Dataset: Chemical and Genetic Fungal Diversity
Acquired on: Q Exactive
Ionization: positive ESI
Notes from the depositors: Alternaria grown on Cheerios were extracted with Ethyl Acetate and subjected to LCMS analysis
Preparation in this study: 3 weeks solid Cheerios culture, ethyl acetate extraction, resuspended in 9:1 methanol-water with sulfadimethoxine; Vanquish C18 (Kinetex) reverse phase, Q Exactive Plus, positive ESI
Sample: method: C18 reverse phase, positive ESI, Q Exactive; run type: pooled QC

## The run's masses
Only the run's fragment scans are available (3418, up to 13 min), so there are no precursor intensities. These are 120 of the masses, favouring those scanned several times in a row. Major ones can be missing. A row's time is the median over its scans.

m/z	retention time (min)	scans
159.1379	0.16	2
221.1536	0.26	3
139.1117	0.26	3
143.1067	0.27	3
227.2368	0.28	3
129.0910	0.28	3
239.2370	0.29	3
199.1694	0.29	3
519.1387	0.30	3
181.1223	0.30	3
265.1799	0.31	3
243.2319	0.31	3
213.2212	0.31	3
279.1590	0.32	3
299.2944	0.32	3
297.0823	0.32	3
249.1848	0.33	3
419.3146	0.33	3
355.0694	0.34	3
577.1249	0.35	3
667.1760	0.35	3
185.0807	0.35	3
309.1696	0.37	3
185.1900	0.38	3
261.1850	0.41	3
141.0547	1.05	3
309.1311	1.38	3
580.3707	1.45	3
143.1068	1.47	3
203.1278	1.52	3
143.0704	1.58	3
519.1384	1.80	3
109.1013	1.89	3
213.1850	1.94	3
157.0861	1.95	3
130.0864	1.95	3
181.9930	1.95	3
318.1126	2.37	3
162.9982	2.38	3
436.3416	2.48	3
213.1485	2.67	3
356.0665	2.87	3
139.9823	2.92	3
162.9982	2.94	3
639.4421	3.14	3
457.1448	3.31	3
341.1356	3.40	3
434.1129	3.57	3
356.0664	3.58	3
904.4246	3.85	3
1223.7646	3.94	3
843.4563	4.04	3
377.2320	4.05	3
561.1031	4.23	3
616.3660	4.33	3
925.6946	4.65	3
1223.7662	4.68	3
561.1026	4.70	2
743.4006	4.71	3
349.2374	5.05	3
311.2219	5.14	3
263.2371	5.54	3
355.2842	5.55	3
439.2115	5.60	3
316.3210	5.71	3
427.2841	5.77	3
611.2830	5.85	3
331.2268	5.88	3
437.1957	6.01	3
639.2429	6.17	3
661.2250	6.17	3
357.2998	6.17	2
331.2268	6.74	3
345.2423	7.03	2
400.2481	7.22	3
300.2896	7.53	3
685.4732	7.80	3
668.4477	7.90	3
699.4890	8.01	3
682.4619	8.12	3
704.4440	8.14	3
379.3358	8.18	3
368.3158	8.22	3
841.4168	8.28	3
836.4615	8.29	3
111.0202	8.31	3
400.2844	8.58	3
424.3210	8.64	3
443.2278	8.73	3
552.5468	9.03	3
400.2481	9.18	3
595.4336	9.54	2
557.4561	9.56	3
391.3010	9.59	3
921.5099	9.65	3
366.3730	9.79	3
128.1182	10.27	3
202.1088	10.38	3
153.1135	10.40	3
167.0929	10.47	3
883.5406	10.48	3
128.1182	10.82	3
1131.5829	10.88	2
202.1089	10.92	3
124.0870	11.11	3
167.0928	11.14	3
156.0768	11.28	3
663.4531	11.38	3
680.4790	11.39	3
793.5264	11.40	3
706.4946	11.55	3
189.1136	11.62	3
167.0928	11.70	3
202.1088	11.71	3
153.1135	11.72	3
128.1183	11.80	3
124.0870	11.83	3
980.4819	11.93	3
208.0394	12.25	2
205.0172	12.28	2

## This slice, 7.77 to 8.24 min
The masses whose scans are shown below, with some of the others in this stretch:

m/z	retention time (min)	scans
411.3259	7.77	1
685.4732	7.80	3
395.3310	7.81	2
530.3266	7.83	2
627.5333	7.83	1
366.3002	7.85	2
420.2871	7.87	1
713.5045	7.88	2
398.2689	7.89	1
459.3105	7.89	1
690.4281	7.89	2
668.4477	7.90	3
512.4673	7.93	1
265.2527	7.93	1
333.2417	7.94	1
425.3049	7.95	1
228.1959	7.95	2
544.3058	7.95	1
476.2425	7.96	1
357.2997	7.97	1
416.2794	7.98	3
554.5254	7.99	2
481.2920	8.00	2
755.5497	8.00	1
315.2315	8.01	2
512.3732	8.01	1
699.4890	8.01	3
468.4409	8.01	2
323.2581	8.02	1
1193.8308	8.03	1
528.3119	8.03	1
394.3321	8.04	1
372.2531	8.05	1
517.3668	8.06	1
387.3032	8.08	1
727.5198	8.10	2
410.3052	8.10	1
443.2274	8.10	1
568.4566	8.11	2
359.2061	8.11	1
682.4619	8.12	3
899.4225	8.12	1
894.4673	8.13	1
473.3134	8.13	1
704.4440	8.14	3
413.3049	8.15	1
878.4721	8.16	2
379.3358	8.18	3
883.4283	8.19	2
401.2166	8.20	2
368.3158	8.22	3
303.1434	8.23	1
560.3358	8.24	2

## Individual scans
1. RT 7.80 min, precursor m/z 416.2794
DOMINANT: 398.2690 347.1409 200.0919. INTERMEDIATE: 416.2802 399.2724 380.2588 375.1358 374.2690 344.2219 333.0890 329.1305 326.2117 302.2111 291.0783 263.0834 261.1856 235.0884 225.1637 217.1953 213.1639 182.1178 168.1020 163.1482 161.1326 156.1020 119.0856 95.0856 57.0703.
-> Ion C25H38NO4+, likely [M+H]+ of C25H37NO4; structure open.
Candidates for C25H37NO4 [M+H]+, with the chance of each: 0.26 CC1CC(C)C2C(C=CC(C3(C)OC3C)C2C(=O)C2=C(O)C(C(C)C)N(C)C2=O)C1 | 0.74 other
Peaks: 416.2802 = precursor | 398.2690 = C25H36NO3+ (loss of H2O) | 380.2588 = C25H34NO2+ (loss of 2 H2O) | 374.2690 = C23H36NO3+ (loss of C2H2O) | 344.2219 = C21H30NO3+ (loss of C4H8O) | 326.2117 = C21H28NO2+ (loss of C4H10O2) | 302.2111 = C19H28NO2+ | 261.1856 = C17H25O2+ | 225.1637 = C17H21+ | 217.1953 = C16H25+ | 213.1639 = C16H21+ | 200.0919 = C9H14NO4+ | 182.1178 = C10H16NO2+ | 168.1020 = C9H14NO2+ | 163.1482 = C12H19+ | 161.1326 = C12H17+ | 156.1020 = C8H14NO2+ | 119.0856 = C9H11+ | 95.0856 = C7H11+ | 57.0703 = C4H9+

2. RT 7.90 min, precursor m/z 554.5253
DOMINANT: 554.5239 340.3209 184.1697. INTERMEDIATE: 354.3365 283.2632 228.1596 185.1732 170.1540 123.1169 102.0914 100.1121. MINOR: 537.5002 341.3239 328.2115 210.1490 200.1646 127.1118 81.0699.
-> Ion formula probably C33H68N3O3+. This ion alone may not settle the call.
Peaks: 554.5239 = precursor | 354.3365 = C22H44NO2+ | 340.3209 = C21H42NO2+ | 283.2632 = C18H35O2+ | 228.1596 = C12H22NO3+ | 200.1646 = C11H22NO2+ | 184.1697 = C11H22NO+ | 170.1540 = C10H20NO+ | 127.1118 = C8H15O+ | 123.1169 = C9H15+ | 102.0914 = C5H12NO+ | 100.1121 = C6H14N+

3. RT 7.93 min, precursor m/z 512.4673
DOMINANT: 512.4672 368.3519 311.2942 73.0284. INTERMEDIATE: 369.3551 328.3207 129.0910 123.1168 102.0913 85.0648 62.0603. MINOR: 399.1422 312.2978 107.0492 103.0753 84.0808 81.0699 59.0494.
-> Composition C31H62NO4+; not identified further. Likely class: Fatty Acyls.
Peaks: 512.4672 = precursor | 368.3519 = C23H46NO2+ | 328.3207 = C20H42NO2+ | 311.2942 = C20H39O2+ | 129.0910 = C7H13O2+ | 123.1168 = C9H15+ | 103.0753 = C5H11O2+ | 102.0913 = C5H12NO+ | 85.0648 = C5H9O+ | 84.0808 = C5H10N+ | 81.0699 = C6H9+ | 73.0284 = C3H5O2+ | 62.0603 = C2H8NO+ | 59.0494 = C3H7O+

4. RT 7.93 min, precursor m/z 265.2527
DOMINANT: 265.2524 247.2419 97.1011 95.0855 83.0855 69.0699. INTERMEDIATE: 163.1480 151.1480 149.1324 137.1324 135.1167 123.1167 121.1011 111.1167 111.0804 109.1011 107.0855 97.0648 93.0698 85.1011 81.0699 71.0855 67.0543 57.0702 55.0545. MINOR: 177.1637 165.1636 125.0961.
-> Composition C18H33O+; not identified further. Likely class: Fatty Acyls.
Peaks: 265.2524 = precursor | 247.2419 = C18H31+ (loss of H2O) | 177.1637 = C13H21+ (loss of C5H12O) | 165.1636 = C12H21+ | 163.1480 = C12H19+ | 151.1480 = C11H19+ | 149.1324 = C11H17+ | 137.1324 = C10H17+ | 135.1167 = C10H15+ | 125.0961 = C8H13O+ | 123.1167 = C9H15+ | 111.1167 = C8H15+ | 111.0804 = C7H11O+ | 109.1011 = C8H13+ | 107.0855 = C8H11+ | 97.1011 = C7H13+ | 97.0648 = C6H9O+ | 95.0855 = C7H11+ | 93.0698 = C7H9+ | 85.1011 = C6H13+ | 83.0855 = C6H11+ | 81.0699 = C6H9+ | 71.0855 = C5H11+ | 69.0699 = C5H9+ | 67.0543 = C5H7+ | 57.0702 = C4H9+ | 55.0545 = C4H7+

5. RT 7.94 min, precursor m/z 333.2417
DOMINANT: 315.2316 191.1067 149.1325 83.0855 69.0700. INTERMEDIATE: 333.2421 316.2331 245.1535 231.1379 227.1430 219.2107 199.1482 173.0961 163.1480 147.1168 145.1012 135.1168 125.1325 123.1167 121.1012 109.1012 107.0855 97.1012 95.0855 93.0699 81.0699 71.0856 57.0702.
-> Ion C21H33O3+, likely [M+H]+ of C21H32O3; structure open. Likely class: Prenol lipids.
Candidates for C21H32O3 [M+H]+, with the chance of each: 0.33 Demethylincisterol A3, CC(C)C(C)C=CC(C)C1CCC2C3=CC(=O)OC3(O)CCC21C | 0.12 Camphosterol A, CC(C=CC(C)C1CCC2C3=CC(=O)OC3CCC21C)C(C)CO | 0.05 Fusariumin C, CCC(C)C(C)C=CC(C)C1CCC2=C(C(=O)O)C(=O)CCC21C | 0.05 Fusosteride A, CC(C)C(C)C=CC(C)C1CCC2=C(CC(=O)O)C(=O)CCC21C | 0.45 other
Peaks: 333.2421 = precursor | 315.2316 = C21H31O2+ (loss of H2O) | 245.1535 = C16H21O2+ (loss of C5H12O) | 231.1379 = C15H19O2+ | 219.2107 = C16H27+ | 199.1482 = C15H19+ | 191.1067 = C12H15O2+ | 173.0961 = C12H13O+ | 163.1480 = C12H19+ | 149.1325 = C11H17+ | 147.1168 = C11H15+ | 145.1012 = C11H13+ | 135.1168 = C10H15+ | 125.1325 = C9H17+ | 123.1167 = C9H15+ | 109.1012 = C8H13+ | 107.0855 = C8H11+ | 97.1012 = C7H13+ | 95.0855 = C7H11+ | 93.0699 = C7H9+ | 83.0855 = C6H11+ | 81.0699 = C6H9+ | 71.0856 = C5H11+ | 69.0700 = C5H9+ | 57.0702 = C4H9+

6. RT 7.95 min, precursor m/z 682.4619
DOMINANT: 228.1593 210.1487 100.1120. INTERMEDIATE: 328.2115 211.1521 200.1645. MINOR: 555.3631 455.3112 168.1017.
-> C36H63N3O9, seen as [M+H]+. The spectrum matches Enniatin A, CCC(C)C1C(=O)OC(C(C)C)C(=O)N(C)C(C(C)CC)C(=O)OC(C(C)C)C(=O)N(C)C(C(C)CC)C(=O)OC(C(C)C)C(=O)N1C (MSI level 2). Isomers are not excluded.
Peaks: 555.3631 = C29H51N2O8+ | 455.3112 = C24H43N2O6+ | 328.2115 = C17H30NO5+ | 228.1593 = C12H22NO3+ | 210.1487 = C12H20NO2+ | 200.1645 = C11H22NO2+ | 100.1120 = C6H14N+

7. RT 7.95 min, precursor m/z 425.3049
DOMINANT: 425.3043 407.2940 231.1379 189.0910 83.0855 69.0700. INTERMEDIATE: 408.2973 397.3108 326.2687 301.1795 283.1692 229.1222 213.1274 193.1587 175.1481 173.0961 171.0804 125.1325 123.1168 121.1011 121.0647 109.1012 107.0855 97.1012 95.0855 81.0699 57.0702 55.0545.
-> Composition C28H41O3+; not identified further.
Peaks: 425.3043 = precursor | 407.2940 = C28H39O2+ (loss of H2O) | 397.3108 = C27H41O2+ (loss of CO) | 301.1795 = C19H25O3+ | 283.1692 = C19H23O2+ | 231.1379 = C15H19O2+ | 229.1222 = C15H17O2+ | 213.1274 = C15H17O+ | 193.1587 = C13H21O+ | 189.0910 = C12H13O2+ | 175.1481 = C13H19+ | 173.0961 = C12H13O+ | 171.0804 = C12H11O+ | 125.1325 = C9H17+ | 123.1168 = C9H15+ | 121.0647 = C8H9O+ | 109.1012 = C8H13+ | 107.0855 = C8H11+ | 97.1012 = C7H13+ | 95.0855 = C7H11+ | 83.0855 = C6H11+ | 81.0699 = C6H9+ | 69.0700 = C5H9+ | 57.0702 = C4H9+ | 55.0545 = C4H7+

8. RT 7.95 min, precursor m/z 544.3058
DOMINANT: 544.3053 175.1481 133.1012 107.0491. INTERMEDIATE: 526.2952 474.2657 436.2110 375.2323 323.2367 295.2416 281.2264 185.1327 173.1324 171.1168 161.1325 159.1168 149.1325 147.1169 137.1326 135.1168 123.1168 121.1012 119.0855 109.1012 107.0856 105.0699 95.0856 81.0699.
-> Ion C34H42NO5+, likely [M+H]+ of C34H41NO5; structure open.
Candidates for C34H41NO5 [M+H]+, with the chance of each: 0.26 Phomapyrrolidone C, CC1=CC2(C)C(=C(C)C3C4CC(C)CC(C)C4C4Oc5ccc(cc5)CC5(O)N=C(O)C6(OC56)C(=O)C2C43)C1C | 0.05 CC1=CC2(C)C(=C(C)C3C4CC(CO)CC(C)C4C4Oc5ccc(cc5)CC5C(=O)NC(=O)C5C(=O)C2C43)C1C | 0.69 other
Peaks: 544.3053 = precursor | 526.2952 = C34H40NO4+ (loss of H2O) | 474.2657 = C30H36NO4+ (loss of C4H6O) | 436.2110 = C26H30NO5+ | 375.2323 = C26H31O2+ | 323.2367 = C23H31O+ | 295.2416 = C22H31+ | 281.2264 = C21H29+ | 185.1327 = C14H17+ | 175.1481 = C13H19+ | 173.1324 = C13H17+ | 171.1168 = C13H15+ | 161.1325 = C12H17+ | 159.1168 = C12H15+ | 149.1325 = C11H17+ | 147.1169 = C11H15+ | 137.1326 = C10H17+ | 135.1168 = C10H15+ | 133.1012 = C10H13+ | 123.1168 = C9H15+ | 119.0855 = C9H11+ | 109.1012 = C8H13+ | 107.0856 = C8H11+ | 107.0491 = C7H7O+ | 105.0699 = C8H9+ | 95.0856 = C7H11+ | 81.0699 = C6H9+

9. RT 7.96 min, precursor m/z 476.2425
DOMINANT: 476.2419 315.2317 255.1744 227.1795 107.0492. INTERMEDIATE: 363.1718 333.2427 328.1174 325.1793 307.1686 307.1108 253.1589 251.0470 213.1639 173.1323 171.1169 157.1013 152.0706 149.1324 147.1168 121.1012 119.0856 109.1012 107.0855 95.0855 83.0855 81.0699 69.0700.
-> Composition C29H34NO5+; not identified further.
Candidates for C29H33NO5 [M+H]+, with the chance of each: 0.28 Xenoacremone B, C=CC1C=CC2C3CC(C)CC(C)C3C3Oc4ccc(cc4)CC4(O)NC(=O)C5(OC45)C(=O)C1C23 | 0.72 other
Peaks: 476.2419 = precursor | 328.1174 = C18H18NO5+ | 325.1793 = C21H25O3+ | 307.1686 = C21H23O2+ | 255.1744 = C18H23O+ | 253.1589 = C18H21O+ | 227.1795 = C17H23+ | 213.1639 = C16H21+ | 173.1323 = C13H17+ | 171.1169 = C13H15+ | 157.1013 = C12H13+ | 152.0706 = C8H10NO2+ | 149.1324 = C11H17+ | 147.1168 = C11H15+ | 119.0856 = C9H11+ | 109.1012 = C8H13+ | 107.0855 = C8H11+ | 107.0492 = C7H7O+ | 95.0855 = C7H11+ | 83.0855 = C6H11+ | 81.0699 = C6H9+ | 69.0700 = C5H9+

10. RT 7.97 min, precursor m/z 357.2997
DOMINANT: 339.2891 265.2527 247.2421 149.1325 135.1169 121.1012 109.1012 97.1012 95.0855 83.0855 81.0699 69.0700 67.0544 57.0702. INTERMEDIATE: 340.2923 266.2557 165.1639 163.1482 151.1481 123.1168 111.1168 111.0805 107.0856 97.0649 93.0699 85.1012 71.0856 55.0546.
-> MG 18:1, C21H40O4, [M+H]+ (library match).
Peaks: 339.2891 = C21H39O3+ (loss of H2O) | 265.2527 = C18H33O+ (loss of C3H8O3) | 247.2421 = C18H31+ | 165.1639 = C12H21+ | 163.1482 = C12H19+ | 151.1481 = C11H19+ | 149.1325 = C11H17+ | 135.1169 = C10H15+ | 123.1168 = C9H15+ | 111.1168 = C8H15+ | 111.0805 = C7H11O+ | 109.1012 = C8H13+ | 107.0856 = C8H11+ | 97.1012 = C7H13+ | 97.0649 = C6H9O+ | 95.0855 = C7H11+ | 93.0699 = C7H9+ | 85.1012 = C6H13+ | 83.0855 = C6H11+ | 81.0699 = C6H9+ | 71.0856 = C5H11+ | 69.0700 = C5H9+ | 67.0544 = C5H7+ | 57.0702 = C4H9+ | 55.0546 = C4H7+

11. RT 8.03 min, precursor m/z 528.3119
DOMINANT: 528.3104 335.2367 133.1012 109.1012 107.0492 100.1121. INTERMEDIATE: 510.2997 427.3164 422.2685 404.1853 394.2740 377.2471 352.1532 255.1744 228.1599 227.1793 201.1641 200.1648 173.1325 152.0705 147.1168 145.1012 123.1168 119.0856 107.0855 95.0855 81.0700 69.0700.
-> Composition C34H42NO4+; not identified further.
Candidates for C34H41NO4 [M+H]+, with the chance of each: 0.09 Phomapyrrolidone B, CC1=CC2(C)C(=C(C)C3C4CC(C)CC(C)C4C4Oc5ccc(cc5)CC5C(O)=NC(=O)C5C(=O)C2C43)C1C | 0.08 CC1=CC2(C)C(=C(C)C3C4CC(C)CC(C)C4C4Oc5ccc(cc5)CC5(O)C=C(C(=O)C2C43)C(O)=N5)C1C | 0.05 C=CC(C)=CC1(C)C=C(C)C2C3CC(C)CC(C)C3C3Oc4ccc(cc4)CC4C(=O)NC(=O)C4C(=O)C1C32 | 0.78 other
Peaks: 528.3104 = precursor | 510.2997 = C34H40NO3+ (loss of H2O) | 422.2685 = C27H36NO3+ | 404.1853 = C25H26NO4+ | 394.2740 = C26H36NO2+ | 377.2471 = C26H33O2+ | 352.1532 = C21H22NO4+ | 335.2367 = C24H31O+ | 255.1744 = C18H23O+ | 228.1599 = C12H22NO3+ | 227.1793 = C17H23+ | 201.1641 = C15H21+ | 200.1648 = C11H22NO2+ | 173.1325 = C13H17+ | 152.0705 = C8H10NO2+ | 147.1168 = C11H15+ | 145.1012 = C11H13+ | 133.1012 = C10H13+ | 123.1168 = C9H15+ | 119.0856 = C9H11+ | 109.1012 = C8H13+ | 107.0855 = C8H11+ | 107.0492 = C7H7O+ | 100.1121 = C6H14N+ | 95.0855 = C7H11+ | 81.0700 = C6H9+ | 69.0700 = C5H9+

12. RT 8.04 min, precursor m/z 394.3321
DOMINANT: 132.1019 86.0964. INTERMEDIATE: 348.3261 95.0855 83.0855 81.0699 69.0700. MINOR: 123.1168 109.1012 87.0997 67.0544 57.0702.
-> C24H43NO3, seen as [M+H]+: FA 18:2 amide of leucine. Belongs to N-acyl amide.
Peaks: 348.3261 = C23H42NO+ (loss of CH2O2) | 132.1019 = C6H14NO2+ | 123.1168 = C9H15+ | 109.1012 = C8H13+ | 95.0855 = C7H11+ | 86.0964 = C5H12N+ | 83.0855 = C6H11+ | 81.0699 = C6H9+ | 69.0700 = C5H9+ | 67.0544 = C5H7+ | 57.0702 = C4H9+

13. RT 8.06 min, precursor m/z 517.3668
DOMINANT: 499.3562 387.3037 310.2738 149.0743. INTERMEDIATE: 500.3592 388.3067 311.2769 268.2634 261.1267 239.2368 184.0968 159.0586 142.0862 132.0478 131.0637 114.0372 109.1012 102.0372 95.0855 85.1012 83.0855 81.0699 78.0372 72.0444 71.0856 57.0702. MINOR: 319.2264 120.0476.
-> Ion C27H53N2O5S+, likely [M+H]+ of C27H52N2O5S; structure open. Likely class: Fatty Acyls.
Candidates for C27H52N2O5S [M+H]+, with the chance of each: 0.14 CCCCCCCCCCCCCCCC(=O)SCCNC(=O)CCNC(=O)C(O)C(C)(C)CO (in silico) | 0.03 CC(C)CCCCCCCCCCCCC(=O)SCCNC(=O)CCNC(=O)C(O)C(C)(C)CO (in silico) | 0.83 other
Peaks: 499.3562 = C27H51N2O4S+ (loss of H2O) | 387.3037 = C21H43N2O2S+ | 310.2738 = C19H36NO2+ | 268.2634 = C17H34NO+ | 239.2368 = C16H31O+ | 184.0968 = C9H14NO3+ | 159.0586 = C6H11N2OS+ | 149.0743 = C5H13N2OS+ | 142.0862 = C7H12NO2+ | 132.0478 = C5H10NOS+ | 131.0637 = C5H11N2S+ | 120.0476 = C4H10NOS+ | 114.0372 = C5H8NS+ | 109.1012 = C8H13+ | 102.0372 = C4H8NS+ | 95.0855 = C7H11+ | 85.1012 = C6H13+ | 83.0855 = C6H11+ | 81.0699 = C6H9+ | 78.0372 = C2H8NS+ | 72.0444 = C3H6NO+ | 71.0856 = C5H11+ | 57.0702 = C4H9+

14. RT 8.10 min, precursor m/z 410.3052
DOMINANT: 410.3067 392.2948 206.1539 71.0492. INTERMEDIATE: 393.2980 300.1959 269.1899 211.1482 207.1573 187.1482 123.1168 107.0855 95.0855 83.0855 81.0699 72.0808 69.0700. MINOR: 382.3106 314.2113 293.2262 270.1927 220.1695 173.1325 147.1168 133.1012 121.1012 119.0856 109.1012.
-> Composition C27H40NO2+; not identified further.
Peaks: 410.3067 = precursor | 392.2948 = C27H38NO+ (loss of H2O) | 382.3106 = C26H40NO+ (loss of CO) | 314.2113 = C20H28NO2+ (loss of C7H12) | 300.1959 = C19H26NO2+ | 293.2262 = C22H29+ | 269.1899 = C19H25O+ | 220.1695 = C14H22NO+ | 211.1482 = C16H19+ | 206.1539 = C13H20NO+ | 187.1482 = C14H19+ | 173.1325 = C13H17+ | 147.1168 = C11H15+ | 133.1012 = C10H13+ | 123.1168 = C9H15+ | 119.0856 = C9H11+ | 109.1012 = C8H13+ | 107.0855 = C8H11+ | 95.0855 = C7H11+ | 83.0855 = C6H11+ | 81.0699 = C6H9+ | 72.0808 = C4H10N+ | 71.0492 = C4H7O+ | 69.0700 = C5H9+

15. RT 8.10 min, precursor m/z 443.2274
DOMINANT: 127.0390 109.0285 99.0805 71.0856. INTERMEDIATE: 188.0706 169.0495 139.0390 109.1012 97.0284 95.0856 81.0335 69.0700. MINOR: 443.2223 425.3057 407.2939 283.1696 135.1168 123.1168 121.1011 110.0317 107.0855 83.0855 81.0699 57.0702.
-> Composition C22H35O9+; not identified further.
Peaks: 169.0495 = C8H9O4+ | 139.0390 = C7H7O3+ | 127.0390 = C6H7O3+ | 109.1012 = C8H13+ | 109.0285 = C6H5O2+ | 107.0855 = C8H11+ | 99.0805 = C6H11O+ | 97.0284 = C5H5O2+ | 95.0856 = C7H11+ | 83.0855 = C6H11+ | 81.0699 = C6H9+ | 81.0335 = C5H5O+ | 71.0856 = C5H11+ | 69.0700 = C5H9+

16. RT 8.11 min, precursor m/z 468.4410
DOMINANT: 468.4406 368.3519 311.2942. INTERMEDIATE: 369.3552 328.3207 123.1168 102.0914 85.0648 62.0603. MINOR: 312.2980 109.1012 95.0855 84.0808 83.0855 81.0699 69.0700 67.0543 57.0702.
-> Ion C29H58NO3+, likely [M+H]+ of C29H57NO3; structure open.
Candidates for C29H57NO3 [M+H]+, with the chance of each: 0.49 CCCCCCCCCCCCCCCCCC(=O)OCCN1C(C)(C)CC(O)CC1(C)C | 0.51 other
Peaks: 468.4406 = precursor | 368.3519 = C23H46NO2+ | 328.3207 = C20H42NO2+ | 311.2942 = C20H39O2+ | 123.1168 = C9H15+ | 109.1012 = C8H13+ | 102.0914 = C5H12NO+ | 85.0648 = C5H9O+ | 84.0808 = C5H10N+ | 83.0855 = C6H11+ | 81.0699 = C6H9+ | 69.0700 = C5H9+ | 67.0543 = C5H7+ | 62.0603 = C2H8NO+ | 57.0702 = C4H9+

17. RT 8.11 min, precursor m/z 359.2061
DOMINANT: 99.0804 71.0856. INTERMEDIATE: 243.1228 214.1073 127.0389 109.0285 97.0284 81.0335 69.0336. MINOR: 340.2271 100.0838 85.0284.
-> Composition C18H31O7+; not identified further. A better scan would help confirm this.
Peaks: 243.1228 = C12H19O5+ | 127.0389 = C6H7O3+ | 109.0285 = C6H5O2+ | 99.0804 = C6H11O+ | 97.0284 = C5H5O2+ | 81.0335 = C5H5O+ | 71.0856 = C5H11+ | 69.0336 = C4H5O+

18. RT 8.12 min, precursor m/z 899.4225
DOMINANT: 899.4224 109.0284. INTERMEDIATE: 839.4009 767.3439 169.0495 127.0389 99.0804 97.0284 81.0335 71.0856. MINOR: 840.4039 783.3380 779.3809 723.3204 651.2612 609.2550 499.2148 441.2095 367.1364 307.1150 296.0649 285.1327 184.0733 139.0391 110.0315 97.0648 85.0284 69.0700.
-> Ion formula probably C42H68NaO19+.
Peaks: 899.4224 = precursor | 839.4009 = C40H64NaO17+ (loss of C2H4O2) | 767.3439 = C36H56NaO16+ | 723.3204 = C34H52NaO15+ | 651.2612 = C30H44NaO14+ | 609.2550 = C30H41O13+ | 499.2148 = C22H36NaO11+ | 441.2095 = C20H34NaO9+ | 307.1150 = C14H20NaO6+ | 169.0495 = C8H9O4+ | 139.0391 = C7H7O3+ | 127.0389 = C6H7O3+ | 109.0284 = C6H5O2+ | 99.0804 = C6H11O+ | 97.0648 = C6H9O+ | 97.0284 = C5H5O2+ | 85.0284 = C4H5O2+ | 81.0335 = C5H5O+ | 71.0856 = C5H11+ | 69.0700 = C5H9+

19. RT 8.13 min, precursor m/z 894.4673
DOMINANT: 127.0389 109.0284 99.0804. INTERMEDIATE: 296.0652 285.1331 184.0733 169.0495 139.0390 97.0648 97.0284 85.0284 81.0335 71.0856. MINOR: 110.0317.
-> Ion formula probably C42H72NO19+.
Peaks: 285.1331 = C14H21O6+ | 169.0495 = C8H9O4+ | 139.0390 = C7H7O3+ | 127.0389 = C6H7O3+ | 109.0284 = C6H5O2+ | 99.0804 = C6H11O+ | 97.0648 = C6H9O+ | 97.0284 = C5H5O2+ | 85.0284 = C4H5O2+ | 81.0335 = C5H5O+ | 71.0856 = C5H11+

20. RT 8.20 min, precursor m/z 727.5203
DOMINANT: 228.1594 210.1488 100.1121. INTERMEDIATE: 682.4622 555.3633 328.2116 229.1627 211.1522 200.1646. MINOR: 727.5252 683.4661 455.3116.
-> Ion formula probably C38H71N4O9+.
Peaks: 727.5252 = precursor | 682.4622 = C36H64N3O9+ (loss of C2H7N) | 555.3633 = C29H51N2O8+ | 455.3116 = C24H43N2O6+ | 328.2116 = C17H30NO5+ | 228.1594 = C12H22NO3+ | 210.1488 = C12H20NO2+ | 200.1646 = C11H22NO2+ | 100.1121 = C6H14N+

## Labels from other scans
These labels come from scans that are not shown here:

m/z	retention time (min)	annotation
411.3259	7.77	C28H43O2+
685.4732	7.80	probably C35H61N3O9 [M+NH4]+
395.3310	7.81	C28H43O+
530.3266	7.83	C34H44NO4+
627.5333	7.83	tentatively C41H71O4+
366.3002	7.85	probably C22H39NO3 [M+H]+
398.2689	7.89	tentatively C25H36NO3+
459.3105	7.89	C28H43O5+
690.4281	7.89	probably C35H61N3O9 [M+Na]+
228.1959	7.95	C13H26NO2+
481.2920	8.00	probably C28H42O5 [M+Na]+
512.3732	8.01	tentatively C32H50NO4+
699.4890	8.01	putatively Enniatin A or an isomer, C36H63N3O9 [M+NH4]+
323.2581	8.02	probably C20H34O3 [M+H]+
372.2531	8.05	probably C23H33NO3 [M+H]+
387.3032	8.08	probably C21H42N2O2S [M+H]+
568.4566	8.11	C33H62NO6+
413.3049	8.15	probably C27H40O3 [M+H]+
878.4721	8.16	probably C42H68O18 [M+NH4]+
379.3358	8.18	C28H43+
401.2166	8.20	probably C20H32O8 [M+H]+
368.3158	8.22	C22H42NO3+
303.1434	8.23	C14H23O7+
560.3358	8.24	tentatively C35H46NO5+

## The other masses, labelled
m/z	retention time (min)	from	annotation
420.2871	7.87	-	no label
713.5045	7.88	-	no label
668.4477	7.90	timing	probably [M+H]+ of the molecule that gives 690.4281 (C35H61N3O9)
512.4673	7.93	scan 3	C31H62NO4+
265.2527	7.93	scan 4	C18H33O+
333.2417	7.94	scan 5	probably C21H32O3 [M+H]+
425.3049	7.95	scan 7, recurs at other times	C28H41O3+ (perhaps background, or a peak's tail)
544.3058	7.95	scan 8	probably C34H41NO5 [M+H]+
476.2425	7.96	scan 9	C29H34NO5+
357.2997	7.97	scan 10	putatively MG 18:1, C21H40O4 [M+H]+
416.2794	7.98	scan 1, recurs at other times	probably C25H37NO4 [M+H]+ (perhaps background, or a peak's tail)
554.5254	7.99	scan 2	tentatively C33H68N3O3+
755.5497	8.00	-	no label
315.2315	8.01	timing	probably [M+H-H2O]+ of the molecule that gives 333.2417 (C21H32O3)
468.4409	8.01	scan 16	probably C29H57NO3 [M+H]+
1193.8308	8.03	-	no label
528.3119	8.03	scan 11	C34H42NO4+
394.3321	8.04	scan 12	putatively FA 18:2 amide of leucine, C24H43NO3 [M+H]+
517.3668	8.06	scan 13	probably C27H52N2O5S [M+H]+
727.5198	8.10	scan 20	tentatively C38H71N4O9+
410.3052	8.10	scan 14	C27H40NO2+
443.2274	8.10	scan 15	C22H35O9+
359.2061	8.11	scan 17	probably C18H31O7+
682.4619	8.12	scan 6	putatively Enniatin A or an isomer, C36H63N3O9 [M+H]+
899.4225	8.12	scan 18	tentatively C42H68NaO19+
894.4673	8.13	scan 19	tentatively C42H72NO19+
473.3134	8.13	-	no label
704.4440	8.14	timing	probably [M+Na]+ of the molecule that gives 682.4619 (putatively Enniatin A or an isomer)
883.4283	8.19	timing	probably [M+Na]+ of the molecule that gives 878.4721 (C42H68O18)

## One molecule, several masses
- At 7.89 min, 2 masses probably come from one molecule, C35H61N3O9: 690.4281 [M+Na]+ and 668.4477 [M+H]+.
- At 7.94 min, 2 masses probably come from one molecule, C21H32O3: 333.2417 [M+H]+ and 315.2315 [M+H-H2O]+.
- At 8.12 min, 2 masses probably come from one molecule, putatively Enniatin A or an isomer (C36H63N3O9): 682.4619 [M+H]+ and 704.4440 [M+Na]+.
- At 8.16 min, 2 masses probably come from one molecule, C42H68O18: 878.4721 [M+NH4]+ and 883.4283 [M+Na]+.